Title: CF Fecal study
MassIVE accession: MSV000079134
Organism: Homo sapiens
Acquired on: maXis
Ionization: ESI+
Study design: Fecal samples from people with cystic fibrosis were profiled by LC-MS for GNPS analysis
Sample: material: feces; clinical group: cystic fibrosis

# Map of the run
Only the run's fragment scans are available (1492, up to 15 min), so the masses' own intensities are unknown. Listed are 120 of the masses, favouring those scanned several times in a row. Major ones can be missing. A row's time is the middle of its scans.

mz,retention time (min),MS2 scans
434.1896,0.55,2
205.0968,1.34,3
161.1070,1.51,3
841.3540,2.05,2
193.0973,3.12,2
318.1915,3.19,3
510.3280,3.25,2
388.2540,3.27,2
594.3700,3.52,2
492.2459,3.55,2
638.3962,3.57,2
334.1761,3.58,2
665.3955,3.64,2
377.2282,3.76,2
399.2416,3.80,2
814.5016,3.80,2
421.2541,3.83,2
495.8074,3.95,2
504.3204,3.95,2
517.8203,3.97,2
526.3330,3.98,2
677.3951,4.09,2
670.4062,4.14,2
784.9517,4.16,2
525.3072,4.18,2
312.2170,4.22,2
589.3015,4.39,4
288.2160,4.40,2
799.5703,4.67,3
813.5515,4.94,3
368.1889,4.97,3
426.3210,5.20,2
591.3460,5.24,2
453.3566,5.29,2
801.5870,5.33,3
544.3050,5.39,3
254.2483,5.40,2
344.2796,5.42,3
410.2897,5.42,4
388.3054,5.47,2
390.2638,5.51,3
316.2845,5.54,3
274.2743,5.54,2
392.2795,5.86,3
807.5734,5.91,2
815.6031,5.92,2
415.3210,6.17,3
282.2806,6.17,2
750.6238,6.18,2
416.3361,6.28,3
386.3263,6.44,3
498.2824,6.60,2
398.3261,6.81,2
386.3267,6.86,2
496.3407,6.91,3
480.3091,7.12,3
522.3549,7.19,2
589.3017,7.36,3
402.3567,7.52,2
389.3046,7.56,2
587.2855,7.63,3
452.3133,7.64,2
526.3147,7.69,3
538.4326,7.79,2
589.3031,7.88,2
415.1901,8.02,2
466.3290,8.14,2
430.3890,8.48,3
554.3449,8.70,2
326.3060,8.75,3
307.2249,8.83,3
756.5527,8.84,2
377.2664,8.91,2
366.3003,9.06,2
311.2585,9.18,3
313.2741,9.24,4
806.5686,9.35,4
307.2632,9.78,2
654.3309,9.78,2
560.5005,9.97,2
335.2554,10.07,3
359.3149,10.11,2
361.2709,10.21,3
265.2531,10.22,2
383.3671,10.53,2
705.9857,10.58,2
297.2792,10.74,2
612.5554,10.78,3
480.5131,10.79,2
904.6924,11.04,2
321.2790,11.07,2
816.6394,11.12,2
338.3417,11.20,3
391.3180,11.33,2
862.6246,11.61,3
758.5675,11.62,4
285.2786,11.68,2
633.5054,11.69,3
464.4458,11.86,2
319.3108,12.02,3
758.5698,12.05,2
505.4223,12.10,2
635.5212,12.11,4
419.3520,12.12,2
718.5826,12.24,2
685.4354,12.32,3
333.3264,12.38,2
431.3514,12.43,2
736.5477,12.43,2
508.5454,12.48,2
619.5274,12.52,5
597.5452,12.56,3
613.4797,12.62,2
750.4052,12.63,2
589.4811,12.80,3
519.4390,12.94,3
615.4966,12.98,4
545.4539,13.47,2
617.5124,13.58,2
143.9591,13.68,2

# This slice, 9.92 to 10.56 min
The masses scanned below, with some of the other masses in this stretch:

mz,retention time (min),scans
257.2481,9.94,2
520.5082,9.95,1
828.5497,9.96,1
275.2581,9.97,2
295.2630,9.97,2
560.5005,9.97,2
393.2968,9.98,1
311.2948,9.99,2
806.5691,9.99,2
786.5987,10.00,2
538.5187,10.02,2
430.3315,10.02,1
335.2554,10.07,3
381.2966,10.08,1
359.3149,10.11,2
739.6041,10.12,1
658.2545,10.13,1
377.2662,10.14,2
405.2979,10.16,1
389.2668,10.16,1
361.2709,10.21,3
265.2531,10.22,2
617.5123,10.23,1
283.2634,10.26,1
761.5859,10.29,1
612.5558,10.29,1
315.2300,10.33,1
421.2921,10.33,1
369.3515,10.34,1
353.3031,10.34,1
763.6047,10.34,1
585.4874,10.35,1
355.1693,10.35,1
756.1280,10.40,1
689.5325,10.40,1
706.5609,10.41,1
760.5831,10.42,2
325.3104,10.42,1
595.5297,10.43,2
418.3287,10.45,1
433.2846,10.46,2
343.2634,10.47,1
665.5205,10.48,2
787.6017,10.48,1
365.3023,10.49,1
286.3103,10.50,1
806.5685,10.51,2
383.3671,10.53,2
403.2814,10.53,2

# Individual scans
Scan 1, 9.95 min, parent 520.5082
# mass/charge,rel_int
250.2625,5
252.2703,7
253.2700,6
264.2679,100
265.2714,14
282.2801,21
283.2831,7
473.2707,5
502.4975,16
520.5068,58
Ion formula C34H66NO2+; adduct and structure open. Class: Sphingolipids.
Peak formulas, by exact mass: 520.5068: C34H66NO2+ precursor; 502.4975: C34H64NO+ (loss of H2O); 282.2801: C18H36NO+; 264.2679: C18H34N+

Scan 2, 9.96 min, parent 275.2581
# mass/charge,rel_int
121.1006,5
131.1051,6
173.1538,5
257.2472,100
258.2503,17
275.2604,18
Ion formula C16H35O3+; adduct and structure open.
Peak formulas, by exact mass: 275.2604: C16H35O3+ precursor; 257.2472: C16H33O2+ (loss of H2O); 173.1538: C10H21O2+; 121.1006: C9H13+

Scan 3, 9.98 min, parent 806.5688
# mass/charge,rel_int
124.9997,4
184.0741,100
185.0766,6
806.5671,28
Likely the lipid PC 38:6 (C46H80NO8P, [M+H]+).

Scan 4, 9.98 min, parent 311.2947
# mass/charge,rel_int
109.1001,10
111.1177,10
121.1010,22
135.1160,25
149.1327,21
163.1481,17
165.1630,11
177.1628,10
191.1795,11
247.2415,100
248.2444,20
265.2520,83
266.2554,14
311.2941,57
C20H39O2+; most likely C20H38O2 as [M+H]+. No structure assigned. Class: Fatty Acyls.
Peak formulas, by exact mass: 311.2941: C20H39O2+ precursor; 265.2520: C18H33O+ (loss of C2H6O); 247.2415: C18H31+; 165.1630: C12H21+; 163.1481: C12H19+; 149.1327: C11H17+; 135.1160: C10H15+; 121.1010: C9H13+; 111.1177: C8H15+; 109.1001: C8H13+

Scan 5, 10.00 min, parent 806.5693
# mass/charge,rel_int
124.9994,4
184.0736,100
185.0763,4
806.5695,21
C46H81NO8P+; most likely C46H80NO8P as [M+H]+. No structure assigned. Class: Glycerophospholipids.
Peak formulas, by exact mass: 806.5695: C46H81NO8P+ precursor; 184.0736: C5H15NO4P+

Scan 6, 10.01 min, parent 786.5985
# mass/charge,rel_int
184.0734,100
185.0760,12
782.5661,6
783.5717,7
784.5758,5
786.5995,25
Fragments are those of a phosphatidylcholine. Mass fits PC 36:2, C44H84NO8P, as [M+H]+. Sum composition; the individual chains are not resolved.
Peak formulas, by exact mass: 786.5995: C44H85NO8P+ precursor; 184.0734: C5H15NO4P+

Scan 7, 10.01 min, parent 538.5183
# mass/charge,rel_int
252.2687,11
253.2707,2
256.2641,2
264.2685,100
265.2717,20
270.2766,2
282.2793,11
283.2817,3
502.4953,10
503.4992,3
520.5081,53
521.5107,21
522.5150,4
The fragments point to ceramide: Cer 18:1;O2/16:0, C34H67NO3, [M+H]+. Double-bond positions are not determined.
Peak formulas, by exact mass: 520.5081: C34H66NO2+ (loss of H2O); 502.4953: C34H64NO+ (loss of 2 H2O); 282.2793: C18H36NO+; 264.2685: C18H34N+; 252.2687: C17H34N+

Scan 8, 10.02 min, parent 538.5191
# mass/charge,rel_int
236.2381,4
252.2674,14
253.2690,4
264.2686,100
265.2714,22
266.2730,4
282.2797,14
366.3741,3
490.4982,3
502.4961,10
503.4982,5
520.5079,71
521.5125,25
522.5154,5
Cer 18:1;O2/16:0, C34H67NO3, [M+H]+; ceramide by its class-specific fragments. Double-bond positions are not determined.
Peak formulas, by exact mass: 520.5079: C34H66NO2+ (loss of H2O); 502.4961: C34H64NO+ (loss of 2 H2O); 282.2797: C18H36NO+; 264.2686: C18H34N+; 252.2674: C17H34N+; 236.2381: C16H30N+

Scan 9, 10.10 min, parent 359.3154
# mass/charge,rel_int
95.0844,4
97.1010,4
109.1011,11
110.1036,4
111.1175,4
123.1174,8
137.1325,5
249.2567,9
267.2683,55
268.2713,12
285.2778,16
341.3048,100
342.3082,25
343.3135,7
Ion formula C21H43O4+; adduct and structure open. Class: Glycerolipids.
Peak formulas, by exact mass: 341.3048: C21H41O3+ (loss of H2O); 285.2778: C18H37O2+ (loss of C3H6O2); 267.2683: C18H35O+ (loss of C3H8O3); 249.2567: C18H33+; 137.1325: C10H17+; 123.1174: C9H15+; 111.1175: C8H15+; 109.1011: C8H13+; 95.0844: C7H11+

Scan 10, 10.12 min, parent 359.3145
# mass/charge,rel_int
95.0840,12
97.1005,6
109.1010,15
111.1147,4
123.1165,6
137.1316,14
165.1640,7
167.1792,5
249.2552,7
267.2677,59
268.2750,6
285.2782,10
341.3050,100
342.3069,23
Ion formula C21H43O4+; adduct and structure open. Class: Glycerolipids.
Peak formulas, by exact mass: 341.3050: C21H41O3+ (loss of H2O); 285.2782: C18H37O2+ (loss of C3H6O2); 267.2677: C18H35O+ (loss of C3H8O3); 167.1792: C12H23+; 165.1640: C12H21+; 137.1316: C10H17+; 123.1165: C9H15+; 109.1010: C8H13+; 97.1005: C7H13+

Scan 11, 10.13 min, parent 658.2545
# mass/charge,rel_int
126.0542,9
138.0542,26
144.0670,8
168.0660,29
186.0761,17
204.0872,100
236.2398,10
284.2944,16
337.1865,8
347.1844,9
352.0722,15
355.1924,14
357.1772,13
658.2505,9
Ion formula C26H44NO18+; adduct and structure open.
Peak formulas, by exact mass: 658.2505: C26H44NO18+ precursor; 352.0722: C8H18NO14+; 347.1844: C20H27O5+; 337.1865: C15H29O8+; 284.2944: C18H38NO+; 204.0872: C8H14NO5+; 186.0761: C8H12NO4+; 168.0660: C8H10NO3+; 138.0542: C7H8NO2+; 126.0542: C6H8NO2+

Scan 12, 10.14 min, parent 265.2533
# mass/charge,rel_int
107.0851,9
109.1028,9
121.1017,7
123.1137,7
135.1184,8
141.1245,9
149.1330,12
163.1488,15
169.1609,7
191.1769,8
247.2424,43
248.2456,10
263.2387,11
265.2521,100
Ion formula C18H33O+; adduct and structure open.
Peak formulas, by exact mass: 265.2521: C18H33O+ precursor; 247.2424: C18H31+ (loss of H2O); 163.1488: C12H19+; 149.1330: C11H17+; 121.1017: C9H13+; 107.0851: C8H11+

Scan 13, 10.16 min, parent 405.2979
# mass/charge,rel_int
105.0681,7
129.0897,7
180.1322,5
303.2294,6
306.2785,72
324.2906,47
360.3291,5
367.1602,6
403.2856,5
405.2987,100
Tentative composition C23H42NaO4+. Another ion of the same compound would help confirm this.

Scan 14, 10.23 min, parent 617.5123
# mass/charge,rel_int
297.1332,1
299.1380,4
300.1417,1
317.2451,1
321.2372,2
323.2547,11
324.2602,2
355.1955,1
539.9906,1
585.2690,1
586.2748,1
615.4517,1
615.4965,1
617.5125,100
Tentative composition C37H70NaO5+. This scan alone may not settle the call.
Peak formulas, by exact mass: 617.5125: C37H70NaO5+ precursor; 323.2547: C18H36NaO3+; 321.2372: C18H34NaO3+

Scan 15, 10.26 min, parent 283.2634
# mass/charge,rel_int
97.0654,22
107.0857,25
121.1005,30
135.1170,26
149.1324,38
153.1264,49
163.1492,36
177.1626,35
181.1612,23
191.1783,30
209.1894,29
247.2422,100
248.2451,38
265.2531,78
Ion formula C18H35O2+; adduct and structure open.
Peak formulas, by exact mass: 265.2531: C18H33O+ (loss of H2O); 247.2422: C18H31+ (loss of 2 H2O); 209.1894: C14H25O+ (loss of C4H10O); 153.1264: C10H17O+; 149.1324: C11H17+; 135.1170: C10H15+; 121.1005: C9H13+; 107.0857: C8H11+; 97.0654: C6H9O+

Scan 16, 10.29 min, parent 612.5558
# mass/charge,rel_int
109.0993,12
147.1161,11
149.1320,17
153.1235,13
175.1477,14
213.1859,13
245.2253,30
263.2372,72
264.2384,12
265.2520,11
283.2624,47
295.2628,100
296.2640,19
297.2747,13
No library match. Candidate ion formulas, none certain: C37H74NO5+ 0.63. If right, neutral C37H70O5, [M+NH4]+. Under C37H74NO5+: peaks explained: 295.2628 C19H35O2+, 283.2624 C18H35O2+, 265.2520 C18H33O+, 263.2372 C18H31O+, 245.2253 C18H29+, 213.1859 C13H25O2+, 175.1477 C13H19+, 149.1320 C11H17+, 147.1161 C11H15+.

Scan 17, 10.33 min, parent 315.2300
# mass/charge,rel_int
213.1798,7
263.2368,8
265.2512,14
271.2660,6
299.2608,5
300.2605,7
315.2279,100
Ion formula C19H32NaO2+; adduct and structure open. Another ion of the same compound would help confirm this.

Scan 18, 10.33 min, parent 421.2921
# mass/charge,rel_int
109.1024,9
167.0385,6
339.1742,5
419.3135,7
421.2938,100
Ion formula C23H42NaO5+; adduct and structure open. Another ion of the same compound would help confirm this.

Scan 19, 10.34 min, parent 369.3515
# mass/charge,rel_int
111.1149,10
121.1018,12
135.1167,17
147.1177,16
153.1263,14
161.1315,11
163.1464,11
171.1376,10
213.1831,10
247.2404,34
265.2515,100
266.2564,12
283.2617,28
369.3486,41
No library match. Formula: undetermined. Low-mass fragments fit 147.1177 C11H15+, 135.1167 C10H15+, 121.1018 C9H13+.

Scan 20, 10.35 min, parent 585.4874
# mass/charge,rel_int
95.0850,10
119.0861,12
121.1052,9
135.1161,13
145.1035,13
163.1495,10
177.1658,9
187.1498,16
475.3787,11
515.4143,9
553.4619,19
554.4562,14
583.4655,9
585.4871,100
Tentative composition C38H65O4+. This scan alone may not settle the call.

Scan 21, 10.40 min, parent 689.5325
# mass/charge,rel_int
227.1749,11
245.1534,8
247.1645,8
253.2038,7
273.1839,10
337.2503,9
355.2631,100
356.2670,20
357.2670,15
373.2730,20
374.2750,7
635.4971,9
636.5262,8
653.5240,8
C42H73O7+; most likely C42H72O7 as [M+H]+. No structure assigned. This scan alone may not settle the call.
Peak formulas, by exact mass: 373.2730: C24H37O3+; 355.2631: C24H35O2+; 337.2503: C24H33O+; 273.1839: C18H25O2+; 245.1534: C16H21O2+

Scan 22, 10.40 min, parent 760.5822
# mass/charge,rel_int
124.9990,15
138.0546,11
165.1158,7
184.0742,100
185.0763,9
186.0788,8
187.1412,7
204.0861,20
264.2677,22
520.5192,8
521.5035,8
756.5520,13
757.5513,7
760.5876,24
phosphatidylcholine; PC 34:1; C42H82NO8P; [M+H]+.
Peak formulas, by exact mass: 760.5876: C42H83NO8P+ precursor; 264.2677: C18H34N+; 204.0861: C8H14NO5+; 138.0546: C7H8NO2+; 124.9990: C2H6O4P+

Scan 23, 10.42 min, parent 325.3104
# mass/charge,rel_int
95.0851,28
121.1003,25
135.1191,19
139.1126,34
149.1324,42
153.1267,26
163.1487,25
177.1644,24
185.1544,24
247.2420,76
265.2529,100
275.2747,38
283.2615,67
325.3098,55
C21H41O2+; most likely C21H40O2 as [M+H]+. No structure assigned. Class: Fatty Acyls.
Peak formulas, by exact mass: 325.3098: C21H41O2+ precursor; 283.2615: C18H35O2+ (loss of C3H6); 275.2747: C20H35+; 265.2529: C18H33O+ (loss of C3H8O); 247.2420: C18H31+; 185.1544: C11H21O2+; 177.1644: C13H21+; 163.1487: C12H19+; 153.1267: C10H17O+; 149.1324: C11H17+; 139.1126: C9H15O+; 121.1003: C9H13+; 95.0851: C7H11+

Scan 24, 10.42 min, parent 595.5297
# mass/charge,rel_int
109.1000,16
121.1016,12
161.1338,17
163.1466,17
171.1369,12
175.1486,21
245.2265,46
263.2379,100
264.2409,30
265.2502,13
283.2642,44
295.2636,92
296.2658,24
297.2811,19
C37H71O5+; most likely C37H70O5 as [M+H]+. No structure assigned. Class: Fatty Acyls.
Peak formulas, by exact mass: 295.2636: C19H35O2+; 283.2642: C18H35O2+; 263.2379: C18H31O+; 245.2265: C18H29+; 175.1486: C13H19+; 171.1369: C10H19O2+; 121.1016: C9H13+; 109.1000: C8H13+

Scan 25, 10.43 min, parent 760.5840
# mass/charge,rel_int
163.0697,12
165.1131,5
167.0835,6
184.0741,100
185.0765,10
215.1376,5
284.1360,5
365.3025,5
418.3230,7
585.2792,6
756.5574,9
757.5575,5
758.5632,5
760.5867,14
PC 34:1, C42H82NO8P, [M+H]+; phosphatidylcholine by its class-specific fragments. Sum composition; the individual chains are not resolved.
Peak formulas, by exact mass: 760.5867: C42H83NO8P+ precursor; 365.3025: C23H41O3+; 167.0835: C6H16O3P+; 165.1131: C7H17O4+

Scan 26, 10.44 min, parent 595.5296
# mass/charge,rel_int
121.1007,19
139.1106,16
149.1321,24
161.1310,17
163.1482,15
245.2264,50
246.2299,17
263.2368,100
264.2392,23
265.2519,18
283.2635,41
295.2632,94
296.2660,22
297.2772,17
Ion formula C37H71O5+; adduct and structure open. Class: Fatty Acyls.
Peak formulas, by exact mass: 297.2772: C19H37O2+; 295.2632: C19H35O2+; 283.2635: C18H35O2+; 265.2519: C18H33O+; 263.2368: C18H31O+; 245.2264: C18H29+; 163.1482: C12H19+; 161.1310: C12H17+; 149.1321: C11H17+; 139.1106: C9H15O+; 121.1007: C9H13+

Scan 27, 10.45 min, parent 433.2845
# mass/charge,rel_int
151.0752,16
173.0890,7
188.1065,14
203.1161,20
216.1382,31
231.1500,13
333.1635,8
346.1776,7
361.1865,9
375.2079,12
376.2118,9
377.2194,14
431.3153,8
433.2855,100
[M+H]+ of C28H36N2O2; best candidate, uncertain: CCOc1ccc2c(c1)C(C)=CC(C)(C)N2c1cc(OCC)cc2c1NC(C)(C)C=C2C.
Candidates for C28H36N2O2 [M+H]+, with the chance of each: CCOc1ccc2c(c1)C(C)=CC(C)(C)N2c1cc(OCC)cc2c1NC(C)(C)C=C2C, p=59%; none of these, p=41%
Peak formulas, by exact mass: 433.2855: C28H37N2O2+ precursor; 377.2194: C24H29N2O2+ (loss of C4H8); 376.2118: C24H28N2O2+•; 375.2079: C24H27N2O2+ (loss of C4H10); 346.1776: C23H24NO2+ (loss of C5H13N); 231.1500: C14H19N2O+; 216.1382: C14H18NO+; 203.1161: C12H15N2O+; 188.1065: C12H14NO+; 151.0752: C9H11O2+

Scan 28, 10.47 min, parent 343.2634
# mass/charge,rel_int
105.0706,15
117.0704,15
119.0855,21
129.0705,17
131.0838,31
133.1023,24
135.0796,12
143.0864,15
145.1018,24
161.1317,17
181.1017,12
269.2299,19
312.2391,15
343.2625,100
Ion formula C23H35O2+; adduct and structure open. Class: Fatty Acyls.
Peak formulas, by exact mass: 343.2625: C23H35O2+ precursor; 181.1017: C14H13+; 161.1317: C12H17+; 145.1018: C11H13+; 143.0864: C11H11+; 135.0796: C9H11O+; 129.0705: C10H9+; 119.0855: C9H11+; 117.0704: C9H9+; 105.0706: C8H9+

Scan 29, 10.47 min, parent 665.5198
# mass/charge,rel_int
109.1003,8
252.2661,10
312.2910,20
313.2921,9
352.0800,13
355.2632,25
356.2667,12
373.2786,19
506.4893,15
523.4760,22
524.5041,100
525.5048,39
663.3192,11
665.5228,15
C35H74N2O7P+; most likely C35H73N2O7P as [M+H]+. No structure assigned. Class: Organic phosphoric acids and derivatives.
Peak formulas, by exact mass: 665.5228: C35H74N2O7P+ precursor; 524.5041: C33H66NO3+; 506.4893: C33H64NO2+; 355.2632: C24H35O2+; 312.2910: C19H38NO2+; 109.1003: C8H13+

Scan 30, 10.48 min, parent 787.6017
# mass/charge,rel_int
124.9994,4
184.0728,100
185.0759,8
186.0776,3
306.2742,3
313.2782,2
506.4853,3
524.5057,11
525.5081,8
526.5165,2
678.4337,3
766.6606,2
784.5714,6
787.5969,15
Ion formula C44H85NO8P+; adduct and structure open. Class: Glycerophospholipids. The selected precursor is its M+1 isotope peak.

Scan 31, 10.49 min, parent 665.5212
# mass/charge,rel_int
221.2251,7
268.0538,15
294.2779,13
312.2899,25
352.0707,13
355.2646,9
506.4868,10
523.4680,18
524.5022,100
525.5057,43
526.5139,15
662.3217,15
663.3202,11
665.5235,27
C35H74N2O7P+; most likely C35H73N2O7P as [M+H]+. No structure assigned. Class: Organic phosphoric acids and derivatives.
Peak formulas, by exact mass: 665.5235: C35H74N2O7P+ precursor; 524.5022: C33H66NO3+; 523.4680: C33H63O4+; 355.2646: C24H35O2+; 312.2899: C19H38NO2+; 294.2779: C19H36NO+; 221.2251: C16H29+

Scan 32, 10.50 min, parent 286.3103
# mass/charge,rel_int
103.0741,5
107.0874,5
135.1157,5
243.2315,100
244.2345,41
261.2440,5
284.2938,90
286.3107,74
Tentative composition C18H40NO+.

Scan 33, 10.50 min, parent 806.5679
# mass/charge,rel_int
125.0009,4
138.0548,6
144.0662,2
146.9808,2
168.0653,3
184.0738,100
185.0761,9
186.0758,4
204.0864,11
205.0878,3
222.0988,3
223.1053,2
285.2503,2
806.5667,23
C46H81NO8P+; most likely C46H80NO8P as [M+H]+. No structure assigned. Class: Glycerophospholipids.
Peak formulas, by exact mass: 204.0864: C8H14NO5+; 184.0738: C5H15NO4P+; 138.0548: C7H8NO2+; 125.0009: C2H6O4P+

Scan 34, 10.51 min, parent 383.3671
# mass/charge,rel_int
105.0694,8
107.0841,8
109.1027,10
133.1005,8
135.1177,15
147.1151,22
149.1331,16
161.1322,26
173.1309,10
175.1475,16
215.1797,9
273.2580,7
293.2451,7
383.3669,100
Ion formula C28H47+; adduct and structure open. Class: Steroids and steroid derivatives.
Peak formulas, by exact mass: 383.3669: C28H47+ precursor; 273.2580: C20H33+; 215.1797: C16H23+; 175.1475: C13H19+; 161.1322: C12H17+; 149.1331: C11H17+; 135.1177: C10H15+; 133.1005: C10H13+; 105.0694: C8H9+

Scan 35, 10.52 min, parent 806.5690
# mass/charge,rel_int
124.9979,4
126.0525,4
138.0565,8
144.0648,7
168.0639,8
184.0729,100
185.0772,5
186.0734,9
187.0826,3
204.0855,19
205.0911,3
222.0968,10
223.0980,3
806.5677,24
Level 3: PC 38:6 | C46H80NO8P | [M+H]+. Only the total of carbons and double bonds is known.
Peak formulas, by exact mass: 806.5677: C46H81NO8P+ precursor; 204.0855: C8H14NO5+; 184.0729: C5H15NO4P+; 144.0648: C6H10NO3+

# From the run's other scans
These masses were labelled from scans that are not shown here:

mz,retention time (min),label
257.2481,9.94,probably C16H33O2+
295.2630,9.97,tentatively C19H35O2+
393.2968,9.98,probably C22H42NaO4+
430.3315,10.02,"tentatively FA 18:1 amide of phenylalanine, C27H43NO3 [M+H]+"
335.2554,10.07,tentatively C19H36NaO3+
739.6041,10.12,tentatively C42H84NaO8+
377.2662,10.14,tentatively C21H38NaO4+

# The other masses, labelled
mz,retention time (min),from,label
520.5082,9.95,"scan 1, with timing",probably [M+H-H2O]+ of the molecule that gives 538.5187 (Cer 18:1;O2/16:0)
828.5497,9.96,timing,probably [M+Na]+ of the molecule that gives 806.5691 (likely PC 38:6)
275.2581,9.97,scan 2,C16H35O3+
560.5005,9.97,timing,probably [M+Na]+ of the molecule that gives 538.5187 (Cer 18:1;O2/16:0)
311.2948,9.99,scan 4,probably C20H38O2 [M+H]+
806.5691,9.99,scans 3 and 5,"likely PC 38:6, C46H80NO8P [M+H]+"
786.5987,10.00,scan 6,"PC 36:2, C44H84NO8P [M+H]+"
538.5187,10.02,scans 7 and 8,"Cer 18:1;O2/16:0, C34H67NO3 [M+H]+"
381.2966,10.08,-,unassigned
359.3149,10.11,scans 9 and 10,C21H43O4+
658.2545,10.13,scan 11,C26H44NO18+
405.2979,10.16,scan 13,tentatively C23H42NaO4+
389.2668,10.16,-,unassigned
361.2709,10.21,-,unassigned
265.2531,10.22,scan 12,C18H33O+
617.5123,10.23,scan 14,tentatively C37H70NaO5+
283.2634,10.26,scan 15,C18H35O2+
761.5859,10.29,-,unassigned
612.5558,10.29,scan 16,unassigned
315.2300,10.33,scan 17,probably C19H32NaO2+
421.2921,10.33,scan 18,probably C23H42NaO5+
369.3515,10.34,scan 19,unassigned
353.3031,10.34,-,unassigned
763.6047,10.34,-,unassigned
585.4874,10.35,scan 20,tentatively C38H65O4+
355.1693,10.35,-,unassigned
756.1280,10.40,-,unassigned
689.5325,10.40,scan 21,probably C42H72O7 [M+H]+
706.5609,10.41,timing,probably [M+NH4]+ of the molecule that gives 689.5325 (C42H72O7)
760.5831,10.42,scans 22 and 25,"PC 34:1, C42H82NO8P [M+H]+"
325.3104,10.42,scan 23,probably C21H40O2 [M+H]+
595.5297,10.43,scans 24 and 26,probably C37H70O5 [M+H]+
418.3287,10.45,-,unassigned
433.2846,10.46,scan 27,"tentatively CCOc1ccc2c(c1)C(C)=CC(C)(C)N2c1cc(OCC)cc2c1NC(C)(C)C=C2C, C28H36N2O2 [M+H]+, usually a lab contaminant"
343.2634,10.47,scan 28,C23H35O2+
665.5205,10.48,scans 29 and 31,probably C35H73N2O7P [M+H]+
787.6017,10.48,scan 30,perhaps an isotope peak of C44H85NO8P+
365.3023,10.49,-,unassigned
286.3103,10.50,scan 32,tentatively C18H40NO+
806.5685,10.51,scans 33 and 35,"PC 38:6, C46H80NO8P [M+H]+"
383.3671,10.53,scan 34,C28H47+
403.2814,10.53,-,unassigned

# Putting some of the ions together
- At 9.99 min, 2 masses probably come from one molecule, likely PC 38:6 (C46H80NO8P): 806.5691 [M+H]+ and 828.5497 [M+Na]+.
- At 10.02 min, 3 masses probably come from one molecule, Cer 18:1;O2/16:0 (C34H67NO3): 538.5187 [M+H]+, 560.5005 [M+Na]+ and 520.5082 [M+H-H2O]+.
- At 10.40 min, 2 masses probably come from one molecule, C42H72O7: 689.5325 [M+H]+ and 706.5609 [M+NH4]+.